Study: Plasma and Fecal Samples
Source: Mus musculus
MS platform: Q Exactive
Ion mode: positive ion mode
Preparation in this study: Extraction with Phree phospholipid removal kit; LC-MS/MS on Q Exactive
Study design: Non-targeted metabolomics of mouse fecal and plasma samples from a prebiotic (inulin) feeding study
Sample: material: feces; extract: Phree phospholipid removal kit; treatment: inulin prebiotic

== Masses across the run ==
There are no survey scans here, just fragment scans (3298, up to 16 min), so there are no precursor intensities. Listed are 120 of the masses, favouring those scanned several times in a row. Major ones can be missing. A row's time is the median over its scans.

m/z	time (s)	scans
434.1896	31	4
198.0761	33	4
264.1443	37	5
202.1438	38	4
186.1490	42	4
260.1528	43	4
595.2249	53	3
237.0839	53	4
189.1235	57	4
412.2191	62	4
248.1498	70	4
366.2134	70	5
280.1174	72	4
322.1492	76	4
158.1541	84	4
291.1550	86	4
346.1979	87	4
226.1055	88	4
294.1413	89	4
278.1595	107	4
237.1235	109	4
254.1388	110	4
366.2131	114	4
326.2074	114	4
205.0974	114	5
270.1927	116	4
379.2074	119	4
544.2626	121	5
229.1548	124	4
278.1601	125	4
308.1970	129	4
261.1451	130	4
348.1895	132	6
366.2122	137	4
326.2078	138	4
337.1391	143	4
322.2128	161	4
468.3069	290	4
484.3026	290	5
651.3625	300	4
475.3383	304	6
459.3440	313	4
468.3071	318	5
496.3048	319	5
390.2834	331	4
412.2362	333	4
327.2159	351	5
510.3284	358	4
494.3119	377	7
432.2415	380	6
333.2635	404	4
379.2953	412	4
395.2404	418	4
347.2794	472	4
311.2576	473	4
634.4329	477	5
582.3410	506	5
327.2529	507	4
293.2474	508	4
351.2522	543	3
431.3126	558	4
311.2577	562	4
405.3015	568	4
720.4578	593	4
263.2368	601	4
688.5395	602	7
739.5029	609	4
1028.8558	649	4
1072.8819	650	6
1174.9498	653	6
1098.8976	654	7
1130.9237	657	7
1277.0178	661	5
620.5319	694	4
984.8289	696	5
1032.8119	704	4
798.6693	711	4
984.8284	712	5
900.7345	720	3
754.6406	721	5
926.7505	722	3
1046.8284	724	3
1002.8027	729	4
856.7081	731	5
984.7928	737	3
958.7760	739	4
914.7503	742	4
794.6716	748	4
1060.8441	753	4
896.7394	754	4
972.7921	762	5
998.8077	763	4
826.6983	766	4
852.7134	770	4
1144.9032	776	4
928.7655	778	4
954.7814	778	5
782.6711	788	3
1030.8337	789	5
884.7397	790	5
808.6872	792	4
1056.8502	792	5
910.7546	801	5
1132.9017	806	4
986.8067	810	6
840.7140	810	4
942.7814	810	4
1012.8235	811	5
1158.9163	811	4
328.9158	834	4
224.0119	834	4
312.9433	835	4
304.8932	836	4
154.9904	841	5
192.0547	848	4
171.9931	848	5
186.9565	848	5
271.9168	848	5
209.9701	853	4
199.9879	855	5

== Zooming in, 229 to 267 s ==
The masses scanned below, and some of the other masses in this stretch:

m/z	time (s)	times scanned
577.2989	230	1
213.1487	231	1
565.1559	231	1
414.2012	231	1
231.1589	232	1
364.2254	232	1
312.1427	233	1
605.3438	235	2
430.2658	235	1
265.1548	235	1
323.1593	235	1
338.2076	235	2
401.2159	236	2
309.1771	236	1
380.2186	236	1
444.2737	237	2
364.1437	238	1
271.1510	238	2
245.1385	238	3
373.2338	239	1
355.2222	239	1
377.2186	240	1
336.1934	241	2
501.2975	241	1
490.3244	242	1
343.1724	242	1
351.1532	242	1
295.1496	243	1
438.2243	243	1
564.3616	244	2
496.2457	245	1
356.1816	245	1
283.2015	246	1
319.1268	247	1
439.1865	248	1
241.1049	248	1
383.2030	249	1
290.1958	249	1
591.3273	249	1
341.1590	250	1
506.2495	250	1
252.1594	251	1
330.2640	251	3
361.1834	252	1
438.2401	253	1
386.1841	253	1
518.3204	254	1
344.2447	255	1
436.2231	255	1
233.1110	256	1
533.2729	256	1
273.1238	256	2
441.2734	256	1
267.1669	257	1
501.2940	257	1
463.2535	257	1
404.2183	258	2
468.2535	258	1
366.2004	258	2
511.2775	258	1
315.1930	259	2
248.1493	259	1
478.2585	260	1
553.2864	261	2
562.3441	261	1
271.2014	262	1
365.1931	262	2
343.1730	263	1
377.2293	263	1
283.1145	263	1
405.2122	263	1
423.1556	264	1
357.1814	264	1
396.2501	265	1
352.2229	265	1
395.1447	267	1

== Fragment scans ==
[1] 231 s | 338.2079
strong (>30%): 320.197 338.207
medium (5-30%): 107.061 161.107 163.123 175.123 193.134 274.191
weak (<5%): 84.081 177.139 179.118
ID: Likely formula C17H27N3O4 ([M+H]+, ion C17H28N3O4+). Likely class: Carboxylic acids and derivatives.
Peak assignments:
  338.207 precursor
  320.197 C17H26N3O3+ loss of H2O
  274.191 C16H24N3O+ loss of CH2O2 + H2O
  193.134 C11H17N2O+
  177.139 C11H17N2+
  175.123 C11H15N2+
  163.123 C10H15N2+
  161.107 C10H13N2+
  107.061 C6H7N2+

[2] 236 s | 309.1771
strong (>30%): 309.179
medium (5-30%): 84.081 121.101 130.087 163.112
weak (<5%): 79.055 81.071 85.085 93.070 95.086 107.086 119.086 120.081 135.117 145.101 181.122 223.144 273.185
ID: Small ions: 135.117 C10H15+, 130.087 C6H12NO2+, 121.101 C9H13+, 107.086 C8H11+, 95.086 C7H11+, 93.070 C7H9+, 84.081 C5H10N+, 81.071 C6H9+, 79.055 C6H7+. Possible markers: 84.081 (lysine or pipecolate immonium). No formula scored well. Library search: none.

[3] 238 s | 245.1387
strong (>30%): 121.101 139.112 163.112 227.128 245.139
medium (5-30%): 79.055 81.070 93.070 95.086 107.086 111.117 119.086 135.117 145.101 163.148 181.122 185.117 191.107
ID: Likely formula C12H20O5 ([M+H]+, ion C12H21O5+).
Peak assignments:
  245.139 precursor
  227.128 C12H19O4+ loss of H2O
  191.107 C12H15O2+ loss of 3 H2O
  185.117 C10H17O3+ loss of C2H4O2
  181.122 C11H17O2+ loss of CH2O2 + H2O
  163.112 C11H15O+
  145.101 C11H13+
  139.112 C9H15O+
  135.117 C10H15+
  121.101 C9H13+
  119.086 C9H11+
  111.117 C8H15+
  107.086 C8H11+
  95.086 C7H11+
  93.070 C7H9+
  81.070 C6H9+
  79.055 C6H7+
Chance of each structure for C12H20O5 [M+H]+:
  Pandangolide 1a, CC1CCCCCC(O)C(=O)C(O)CC(=O)O1: 0.06
  6-[5-(carboxymethyl)oxolan-2-yl]hexanoic acid, O=C(O)CCCCCC1CCC(CC(=O)O)O1: 0.05
  O=C(O)CCCCCCCC1OC(=O)CC1O: 0.03
  other: 0.86

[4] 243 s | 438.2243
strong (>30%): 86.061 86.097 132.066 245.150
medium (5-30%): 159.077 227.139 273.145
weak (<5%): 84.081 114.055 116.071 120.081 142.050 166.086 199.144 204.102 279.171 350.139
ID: Small ions: 159.077 C6H11N2O3+, 132.066 C5H10NO3+, 86.097 C5H12N+, 86.061 C4H8NO+. Possible markers: 86.097 (leucine or isoleucine immonium). Ranked ion formulas (unconfirmed): C21H32N3O7+, score 0.11. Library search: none.

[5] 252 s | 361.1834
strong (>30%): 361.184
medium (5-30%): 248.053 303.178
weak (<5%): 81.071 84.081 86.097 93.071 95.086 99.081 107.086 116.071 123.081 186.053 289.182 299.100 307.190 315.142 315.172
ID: Small ions: 123.081 C8H11O+, 116.071 C5H10NO2+, 107.086 C8H11+, 99.081 C6H11O+, 95.086 C7H11+, 93.071 C7H9+, 86.097 C5H12N+, 84.081 C5H10N+, 81.071 C6H9+. Possible markers: 86.097 (leucine or isoleucine immonium), 84.081 (lysine or pipecolate immonium). No formula scored well. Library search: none.

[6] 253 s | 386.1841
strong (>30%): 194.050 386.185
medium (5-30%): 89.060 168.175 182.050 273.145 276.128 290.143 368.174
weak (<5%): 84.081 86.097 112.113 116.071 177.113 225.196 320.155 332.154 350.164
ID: Mass differences fit H2O to 368.174, 2 H2O to 350.164, 3 H2O to 332.154. Small ions: 168.175 C11H22N+, 116.071 C5H10NO2+, 112.113 C7H14N+, 89.060 C4H9O2+, 86.097 C5H12N+, 84.081 C5H10N+. Possible markers: 89.060 (polyethylene glycol unit). Ranked ion formulas (unconfirmed): C17H29N3O5P+, score 0.13; C18H29ClN3O4+, score 0.11. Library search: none.

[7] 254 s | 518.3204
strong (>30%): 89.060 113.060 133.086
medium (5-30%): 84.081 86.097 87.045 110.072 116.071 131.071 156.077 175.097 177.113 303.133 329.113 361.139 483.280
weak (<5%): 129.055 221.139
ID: Likely formula C22H44O12 ([M+NH4]+, ion C22H48NO12+).
Peak assignments:
  483.280 C22H43O11+ loss of H2O + NH3
  221.139 C10H21O5+
  177.113 C8H17O4+
  175.097 C8H15O4+
  133.086 C6H13O3+
  131.071 C6H11O3+
  129.055 C6H9O3+
  113.060 C6H9O2+
  89.060 C4H9O2+
  87.045 C4H7O2+
Chance of each structure for C22H44O12 [M+NH4]+:
  COC(=O)CCOCCOCCOCCOCCOCCOCCOCCOCCOCCO: 0.17
  O=CCOCCOCCOCCOCCOCCOCCOCCOCCOCCOCCO (in silico): 0.04
  other: 0.79

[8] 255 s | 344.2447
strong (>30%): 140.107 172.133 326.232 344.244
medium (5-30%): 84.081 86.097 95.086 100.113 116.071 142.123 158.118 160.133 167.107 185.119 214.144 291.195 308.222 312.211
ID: Ion formula probably C18H34NO5+.
Peak assignments:
  344.244 precursor
  326.232 C18H32NO4+ loss of H2O
  308.222 C18H30NO3+ loss of 2 H2O
  291.195 C18H27O3+ loss of 2 H2O + NH3
  214.144 C11H20NO3+
  172.133 C9H18NO2+
  167.107 C10H15O2+
  160.133 C8H18NO2+
  158.118 C8H16NO2+
  142.123 C8H16NO+
  140.107 C8H14NO+
  116.071 C5H10NO2+
  100.113 C6H14N+
  95.086 C7H11+
  86.097 C5H12N+
  84.081 C5H10N+

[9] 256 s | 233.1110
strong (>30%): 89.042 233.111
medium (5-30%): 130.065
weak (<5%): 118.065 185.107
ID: Ion formula probably C13H17N2S+.
Peak assignments:
  233.111 precursor
  185.107 C12H13N2+ loss of CH4S
  130.065 C9H8N+
  118.065 C8H8N+
  89.042 C4H9S+
Chance of each structure for C13H18N2OS [M+H-H2O]+:
  3-(4-aminophenyl)-N-(3-methylsulfanylpropyl)prop-2-enamide, CSCCCNC(=O)C=Cc1ccc(N)cc1: 0.15
  CSCCCNC(=O)C1Cc2ccccc2N1: 0.08
  other: 0.77

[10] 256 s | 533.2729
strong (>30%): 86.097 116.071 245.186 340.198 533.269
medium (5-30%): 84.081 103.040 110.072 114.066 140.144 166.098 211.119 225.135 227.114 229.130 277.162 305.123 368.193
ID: Small ions: 166.098 C8H12N3O+, 140.144 C9H18N+, 116.071 C5H10NO2+, 114.066 C4H8N3O+, 103.040 C4H7O3+, 86.097 C5H12N+, 84.081 C5H10N+. Possible markers: 86.097 (leucine or isoleucine immonium), 84.081 (lysine or pipecolate immonium). No formula scored well. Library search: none.

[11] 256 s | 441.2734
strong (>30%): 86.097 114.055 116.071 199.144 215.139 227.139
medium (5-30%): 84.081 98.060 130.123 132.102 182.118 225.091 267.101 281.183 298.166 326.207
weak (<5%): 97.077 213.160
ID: Small ions: 132.102 C6H14NO2+, 130.123 C7H16NO+, 116.071 C5H10NO2+, 114.055 C5H8NO2+, 98.060 C5H8NO+, 86.097 C5H12N+, 84.081 C5H10N+. Possible markers: 86.097 (leucine or isoleucine immonium). Ranked ion formulas (unconfirmed): C26H37N2O4+, score 0.12. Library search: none.

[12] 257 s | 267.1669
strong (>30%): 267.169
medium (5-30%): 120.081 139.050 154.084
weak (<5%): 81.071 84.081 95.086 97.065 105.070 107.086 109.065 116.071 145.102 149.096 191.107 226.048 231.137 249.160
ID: Tentatively Leucylleucine, CC(C)CC(N)C(=O)NC(CC(C)C)C(=O)O or a related isomer (C12H24N2O3, [M+Na]+). Likely class: Carboxylic acids and derivatives.
Peak assignments:
  267.169 precursor
  154.084 C6H13NNaO2+
  149.096 C10H13O+
  145.102 C11H13+
  120.081 C8H10N+
  116.071 C5H10NO2+
  109.065 C7H9O+
  107.086 C8H11+
  105.070 C8H9+
  97.065 C6H9O+
  95.086 C7H11+
  84.081 C5H10N+
  81.071 C6H9+
Chance of each structure for C12H24N2O3 [M+Na]+:
  Leucylleucine, CC(C)CC(N)C(=O)NC(CC(C)C)C(=O)O: 0.25
  H-Ile-Leu-OH, CCC(C)C(N)C(=O)NC(CC(C)C)C(=O)O: 0.13
  Isoleucylisoleucine, CCC(C)C(N)C(=O)NC(C(=O)O)C(C)CC: 0.07
  H-Leu-Ile-OH, CCC(C)C(NC(=O)C(N)CC(C)C)C(=O)O: 0.03
  other: 0.52

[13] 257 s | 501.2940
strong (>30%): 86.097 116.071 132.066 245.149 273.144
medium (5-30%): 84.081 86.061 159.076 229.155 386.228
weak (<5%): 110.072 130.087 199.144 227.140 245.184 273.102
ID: Ion formula probably C23H41N4O8+.
Peak assignments:
  386.228 C18H32N3O6+
  273.144 C12H21N2O5+
  273.102 C18H13N2O+
  245.149 C11H21N2O4+
  229.155 C11H21N2O3+
  199.144 C10H19N2O2+
  159.076 C6H11N2O3+
  132.066 C5H10NO3+
  116.071 C5H10NO2+
  110.072 C5H8N3+
  86.097 C5H12N+
  86.061 C4H8NO+
  84.081 C5H10N+

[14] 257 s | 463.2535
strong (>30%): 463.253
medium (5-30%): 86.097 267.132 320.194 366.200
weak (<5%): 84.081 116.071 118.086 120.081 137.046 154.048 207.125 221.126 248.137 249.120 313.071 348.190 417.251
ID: Small ions: 137.046 C5H5N4O+, 120.081 C8H10N+, 118.086 C5H12NO2+, 116.071 C5H10NO2+, 86.097 C5H12N+, 84.081 C5H10N+. Possible markers: 86.097 (leucine or isoleucine immonium), 84.081 (lysine or pipecolate immonium). No formula scored well. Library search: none.

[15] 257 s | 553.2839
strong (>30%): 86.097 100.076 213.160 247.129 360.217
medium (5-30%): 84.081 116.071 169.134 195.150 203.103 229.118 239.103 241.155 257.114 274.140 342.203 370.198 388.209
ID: Ion formula probably C26H41N4O9+.
Peak assignments:
  388.209 C17H30N3O7+
  370.198 C17H28N3O6+
  360.217 C21H30NO4+
  342.203 C16H28N3O5+
  274.140 C11H20N3O5+
  257.114 C11H17N2O5+
  247.129 C10H19N2O5+
  241.155 C12H21N2O3+
  239.103 C11H15N2O4+
  229.118 C10H17N2O4+
  213.160 C11H21N2O2+
  203.103 C8H15N2O4+
  195.150 C11H19N2O+
  169.134 C9H17N2O+
  116.071 C5H10NO2+
  100.076 C5H10NO+
  86.097 C5H12N+
  84.081 C5H10N+

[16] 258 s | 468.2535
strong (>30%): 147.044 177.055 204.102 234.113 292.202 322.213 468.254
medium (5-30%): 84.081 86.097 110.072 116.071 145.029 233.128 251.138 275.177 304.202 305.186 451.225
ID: Ranked ion formulas (unconfirmed): C23H38N3O5S+, score 0.59. If right, neutral C23H37N3O5S, [M+H]+. Assuming C23H38N3O5S+: fragments: 451.225 C23H35N2O5S+, 322.213 C17H28N3O3+, 305.186 C17H25N2O3+, 304.202 C17H26N3O2+, 292.202 C16H26N3O2+, 275.177 C16H23N2O2+, 251.138 C13H19N2O3+, 234.113 C13H16NO3+, 233.128 C13H17N2O2+, 204.102 C12H14NO2+, 177.055 C10H9O3+, 147.044 C9H7O2+, 145.029 C9H5O2+, 116.071 C5H10NO2+, 110.072 C5H8N3+, 86.097 C5H12N+, 84.081 C5H10N+. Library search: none.

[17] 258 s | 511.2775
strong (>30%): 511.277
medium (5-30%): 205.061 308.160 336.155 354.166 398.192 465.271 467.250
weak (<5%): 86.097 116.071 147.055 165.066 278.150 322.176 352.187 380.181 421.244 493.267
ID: Mass differences fit CH2O2 to 465.271. Small ions: 116.071 C5H10NO2+, 86.097 C5H12N+. Ranked ion formulas (unconfirmed): C24H39N4O8+, score 0.18. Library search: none.

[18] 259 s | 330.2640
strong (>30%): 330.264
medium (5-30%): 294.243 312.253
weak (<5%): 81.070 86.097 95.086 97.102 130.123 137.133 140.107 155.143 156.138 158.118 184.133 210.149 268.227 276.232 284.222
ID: Likely formula C18H35NO4 ([M+H]+, ion C18H36NO4+).
Peak assignments:
  330.264 precursor
  312.253 C18H34NO3+ loss of H2O
  294.243 C18H32NO2+ loss of 2 H2O
  284.222 C16H30NO3+ loss of C2H6O
  276.232 C18H30NO+ loss of 3 H2O
  268.227 C16H30NO2+ loss of C2H6O2
  158.118 C8H16NO2+
  155.143 C10H19O+
  140.107 C8H14NO+
  137.133 C10H17+
  130.123 C7H16NO+
  97.102 C7H13+
  95.086 C7H11+
  86.097 C5H12N+
  81.070 C6H9+

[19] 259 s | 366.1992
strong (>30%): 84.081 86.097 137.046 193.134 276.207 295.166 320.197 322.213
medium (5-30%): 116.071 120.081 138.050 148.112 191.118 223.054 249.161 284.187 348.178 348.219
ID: Small ions: 148.112 C10H14N+, 137.046 C5H5N4O+, 120.081 C8H10N+, 116.071 C5H10NO2+, 86.097 C5H12N+, 84.081 C5H10N+. Possible markers: 86.097 (leucine or isoleucine immonium), 84.081 (lysine or pipecolate immonium). No formula scored well. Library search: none.

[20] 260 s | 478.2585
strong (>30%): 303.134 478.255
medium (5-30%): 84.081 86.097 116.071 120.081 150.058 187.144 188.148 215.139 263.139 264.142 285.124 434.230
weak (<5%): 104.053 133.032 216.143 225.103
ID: Small ions: 120.081 C8H10N+, 116.071 C5H10NO2+, 86.097 C5H12N+, 84.081 C5H10N+. Possible markers: 120.081 (phenylalanine immonium), 86.097 (leucine or isoleucine immonium). No formula scored well. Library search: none.

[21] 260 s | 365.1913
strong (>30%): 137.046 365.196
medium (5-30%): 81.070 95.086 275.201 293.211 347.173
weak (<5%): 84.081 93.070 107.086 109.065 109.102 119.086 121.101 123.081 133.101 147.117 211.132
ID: Small ions: 137.046 C5H5N4O+, 95.086 C7H11+, 81.070 C6H9+. No formula scored well. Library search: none.

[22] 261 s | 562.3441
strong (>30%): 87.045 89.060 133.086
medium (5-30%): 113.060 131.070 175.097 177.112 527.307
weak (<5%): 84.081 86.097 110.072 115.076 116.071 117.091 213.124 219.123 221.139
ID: Ion formula probably C24H52NO13+.
Peak assignments:
  527.307 C24H47O12+ loss of H2O + NH3
  219.123 C10H19O5+
  177.112 C8H17O4+
  175.097 C8H15O4+
  133.086 C6H13O3+
  131.070 C6H11O3+
  113.060 C6H9O2+
  89.060 C4H9O2+
  87.045 C4H7O2+
Chance of each structure for C24H48O13 [M+NH4]+:
  O=CCOCCOCCOCCOCCOCCOCCOCCOCCOCCOCCOCCO: 0.26
  COC(=O)CCOCCOCCOCCOCCOCCOCCOCCOCCOCCOCCO: 0.04
  other: 0.70

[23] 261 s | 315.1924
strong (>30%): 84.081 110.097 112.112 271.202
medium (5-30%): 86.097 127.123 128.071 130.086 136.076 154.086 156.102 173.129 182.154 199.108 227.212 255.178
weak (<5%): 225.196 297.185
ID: Ion formula probably C15H27N2O5+. This scan alone may not settle the call.
Peak assignments:
  271.202 C14H27N2O3+ loss of CO2
  227.212 C13H27N2O+ loss of C2O4
  199.108 C9H15N2O3+
  182.154 C11H20NO+
  173.129 C8H17N2O2+
  156.102 C8H14NO2+
  154.086 C8H12NO2+
  136.076 C8H10NO+
  130.086 C6H12NO2+
  128.071 C6H10NO2+
  127.123 C7H15N2+
  112.112 C7H14N+
  110.097 C7H12N+
  86.097 C5H12N+
  84.081 C5H10N+

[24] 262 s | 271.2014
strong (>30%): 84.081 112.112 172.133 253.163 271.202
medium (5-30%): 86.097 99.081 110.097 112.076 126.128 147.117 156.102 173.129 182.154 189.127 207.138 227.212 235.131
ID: Ion formula probably C14H27N2O3+. This scan alone may not settle the call.
Peak assignments:
  271.202 precursor
  227.212 C13H27N2O+ loss of CO2
  207.138 C13H19O2+
  189.127 C13H17O+
  182.154 C11H20NO+ loss of C3H7NO2
  173.129 C8H17N2O2+ loss of C6H10O
  172.133 C9H18NO2+ loss of C5H9NO
  156.102 C8H14NO2+
  147.117 C11H15+
  126.128 C8H16N+
  112.112 C7H14N+
  112.076 C6H10NO+
  110.097 C7H12N+
  99.081 C6H11O+
  86.097 C5H12N+
  84.081 C5H10N+
Chance of each structure for C14H26N2O3 [M+H]+:
  CC(C)CC(NC(C)C(=O)NC1CCCC1)C(=O)O: 0.24
  CC(C)CC(NC(C)C(=O)N1CCCCC1)C(=O)O: 0.10
  other: 0.66

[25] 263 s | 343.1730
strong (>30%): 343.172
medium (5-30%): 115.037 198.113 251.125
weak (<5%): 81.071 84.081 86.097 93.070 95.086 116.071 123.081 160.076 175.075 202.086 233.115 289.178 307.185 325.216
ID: Small ions: 123.081 C8H11O+, 116.071 C5H10NO2+, 95.086 C7H11+, 93.070 C7H9+, 86.097 C5H12N+, 84.081 C5H10N+, 81.071 C6H9+. No formula scored well. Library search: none.

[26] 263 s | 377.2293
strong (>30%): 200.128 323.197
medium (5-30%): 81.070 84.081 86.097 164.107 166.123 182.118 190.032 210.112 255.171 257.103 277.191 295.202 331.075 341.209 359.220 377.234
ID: Likely formula C17H32N2O7 ([M+H]+, ion C17H33N2O7+).
Peak assignments:
  323.197 C17H27N2O4+ loss of 3 H2O
  295.202 C16H27N2O3+
  277.191 C16H25N2O2+
  255.171 C13H23N2O3+
  200.128 C10H18NO3+
  182.118 C10H16NO2+
  166.123 C10H16NO+
  164.107 C10H14NO+
  86.097 C5H12N+
  84.081 C5H10N+
  81.070 C6H9+

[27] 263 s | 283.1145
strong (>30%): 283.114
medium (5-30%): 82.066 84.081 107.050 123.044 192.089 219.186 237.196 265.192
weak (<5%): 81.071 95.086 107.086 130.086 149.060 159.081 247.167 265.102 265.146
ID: Small ions: 107.086 C8H11+, 107.050 C7H7O+, 95.086 C7H11+, 82.066 C5H8N+, 81.071 C6H9+. No formula scored well. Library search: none.

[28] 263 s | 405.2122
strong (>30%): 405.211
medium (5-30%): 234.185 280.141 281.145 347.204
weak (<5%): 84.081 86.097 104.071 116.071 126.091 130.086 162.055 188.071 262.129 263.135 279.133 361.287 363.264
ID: Small ions: 130.086 C6H12NO2+, 116.071 C5H10NO2+, 86.097 C5H12N+, 84.081 C5H10N+. Possible markers: 84.081 (lysine or pipecolate immonium). No formula scored well. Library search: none.

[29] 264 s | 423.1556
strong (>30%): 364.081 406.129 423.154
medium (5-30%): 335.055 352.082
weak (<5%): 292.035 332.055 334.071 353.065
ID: Mass differences fit NH3 to 406.129, C3H9N to 364.081. Ranked ion formulas (unconfirmed): C23H23N2O6+, score 0.69; C18H28N2NaO6S+, score 0.23. Assuming C23H23N2O6+: peaks explained: 406.129 C23H20NO6+, 364.081 C20H14NO6+, 352.082 C19H14NO6+, 335.055 C19H11O6+. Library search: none.

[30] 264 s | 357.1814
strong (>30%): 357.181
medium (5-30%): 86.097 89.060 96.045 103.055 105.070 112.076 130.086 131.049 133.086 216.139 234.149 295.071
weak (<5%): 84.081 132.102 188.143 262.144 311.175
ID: Mass differences fit CH2O2 to 311.175. Ranked ion formulas (unconfirmed): C20H25N2O4+, score 0.87. If right, neutral C20H24N2O4, [M+H]+. Assuming C20H25N2O4+: assigned ions: 311.175 C19H23N2O2+, 262.144 C15H20NO3+, 234.149 C14H20NO2+, 216.139 C14H18NO+, 188.143 C13H18N+, 132.102 C6H14NO2+, 131.049 C9H7O+, 130.086 C6H12NO2+, 112.076 C6H10NO+, 105.070 C8H9+, 103.055 C8H7+, 96.045 C5H6NO+, 86.097 C5H12N+, 84.081 C5H10N+. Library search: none.

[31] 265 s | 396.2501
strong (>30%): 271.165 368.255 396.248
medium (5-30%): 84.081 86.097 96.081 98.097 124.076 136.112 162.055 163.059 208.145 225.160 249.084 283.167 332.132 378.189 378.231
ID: Mass differences fit CO to 368.255. Small ions: 136.112 C9H14N+, 124.076 C7H10NO+, 98.097 C6H12N+, 96.081 C6H10N+, 86.097 C5H12N+, 84.081 C5H10N+. Possible markers: 86.097 (leucine or isoleucine immonium). No formula scored well. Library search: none.

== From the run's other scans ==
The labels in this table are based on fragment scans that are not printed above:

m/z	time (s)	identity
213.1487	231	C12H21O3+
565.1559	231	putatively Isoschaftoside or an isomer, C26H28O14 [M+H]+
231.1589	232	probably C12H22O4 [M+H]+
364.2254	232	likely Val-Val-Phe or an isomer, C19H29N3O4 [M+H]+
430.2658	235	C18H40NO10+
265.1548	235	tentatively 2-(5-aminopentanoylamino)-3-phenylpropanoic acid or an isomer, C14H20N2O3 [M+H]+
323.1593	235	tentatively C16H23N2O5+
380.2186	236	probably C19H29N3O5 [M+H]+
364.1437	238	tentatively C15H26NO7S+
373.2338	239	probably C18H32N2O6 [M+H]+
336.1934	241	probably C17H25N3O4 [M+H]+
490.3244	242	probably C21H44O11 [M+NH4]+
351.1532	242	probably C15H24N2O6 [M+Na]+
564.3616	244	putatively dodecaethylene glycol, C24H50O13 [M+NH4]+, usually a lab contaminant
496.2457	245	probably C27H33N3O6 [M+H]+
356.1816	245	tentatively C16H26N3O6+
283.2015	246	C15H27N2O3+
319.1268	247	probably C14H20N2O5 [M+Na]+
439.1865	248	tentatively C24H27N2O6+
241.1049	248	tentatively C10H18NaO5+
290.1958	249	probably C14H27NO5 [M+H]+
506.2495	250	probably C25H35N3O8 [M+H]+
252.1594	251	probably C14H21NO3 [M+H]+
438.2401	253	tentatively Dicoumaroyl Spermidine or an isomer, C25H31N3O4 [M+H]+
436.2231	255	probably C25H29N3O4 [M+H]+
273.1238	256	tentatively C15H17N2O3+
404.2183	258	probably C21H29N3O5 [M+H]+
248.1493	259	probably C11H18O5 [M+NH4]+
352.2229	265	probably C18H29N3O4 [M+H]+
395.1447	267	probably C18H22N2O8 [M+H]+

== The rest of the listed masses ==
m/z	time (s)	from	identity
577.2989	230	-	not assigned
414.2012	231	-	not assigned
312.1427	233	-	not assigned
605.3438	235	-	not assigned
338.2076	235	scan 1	probably C17H27N3O4 [M+H]+
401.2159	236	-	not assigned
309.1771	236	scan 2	not assigned
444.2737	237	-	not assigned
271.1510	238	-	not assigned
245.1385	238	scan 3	probably C12H20O5 [M+H]+
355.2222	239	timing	probably [M+H-H2O]+ of the molecule that gives 373.2338 (C18H32N2O6)
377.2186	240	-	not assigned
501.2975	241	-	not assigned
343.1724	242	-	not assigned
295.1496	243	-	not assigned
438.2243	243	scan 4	not assigned
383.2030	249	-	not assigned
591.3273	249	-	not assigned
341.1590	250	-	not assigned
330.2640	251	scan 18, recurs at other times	probably C18H35NO4 [M+H]+ (perhaps background, or a peak's tail)
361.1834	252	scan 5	not assigned
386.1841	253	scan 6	not assigned
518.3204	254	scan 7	probably C22H44O12 [M+NH4]+
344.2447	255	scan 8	tentatively C18H34NO5+
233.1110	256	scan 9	tentatively C13H17N2S+
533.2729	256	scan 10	not assigned
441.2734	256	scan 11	not assigned
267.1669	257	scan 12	tentatively Leucylleucine or an isomer, C12H24N2O3 [M+Na]+
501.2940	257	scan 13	tentatively C23H41N4O8+
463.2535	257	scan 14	not assigned
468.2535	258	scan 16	not assigned
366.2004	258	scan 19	not assigned
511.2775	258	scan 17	not assigned
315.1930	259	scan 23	tentatively C15H27N2O5+
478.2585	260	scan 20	not assigned
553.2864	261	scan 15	tentatively C26H41N4O9+
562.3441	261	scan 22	tentatively C24H52NO13+
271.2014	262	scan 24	tentatively C14H27N2O3+
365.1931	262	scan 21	not assigned
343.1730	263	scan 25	not assigned
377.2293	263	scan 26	probably C17H32N2O7 [M+H]+
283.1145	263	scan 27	not assigned
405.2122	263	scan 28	not assigned
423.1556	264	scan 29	not assigned
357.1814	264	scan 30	not assigned
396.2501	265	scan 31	not assigned

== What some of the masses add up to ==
- At 239 s, 2 masses probably come from one molecule, C18H32N2O6: 373.2338 [M+H]+ and 355.2222 [M+H-H2O]+.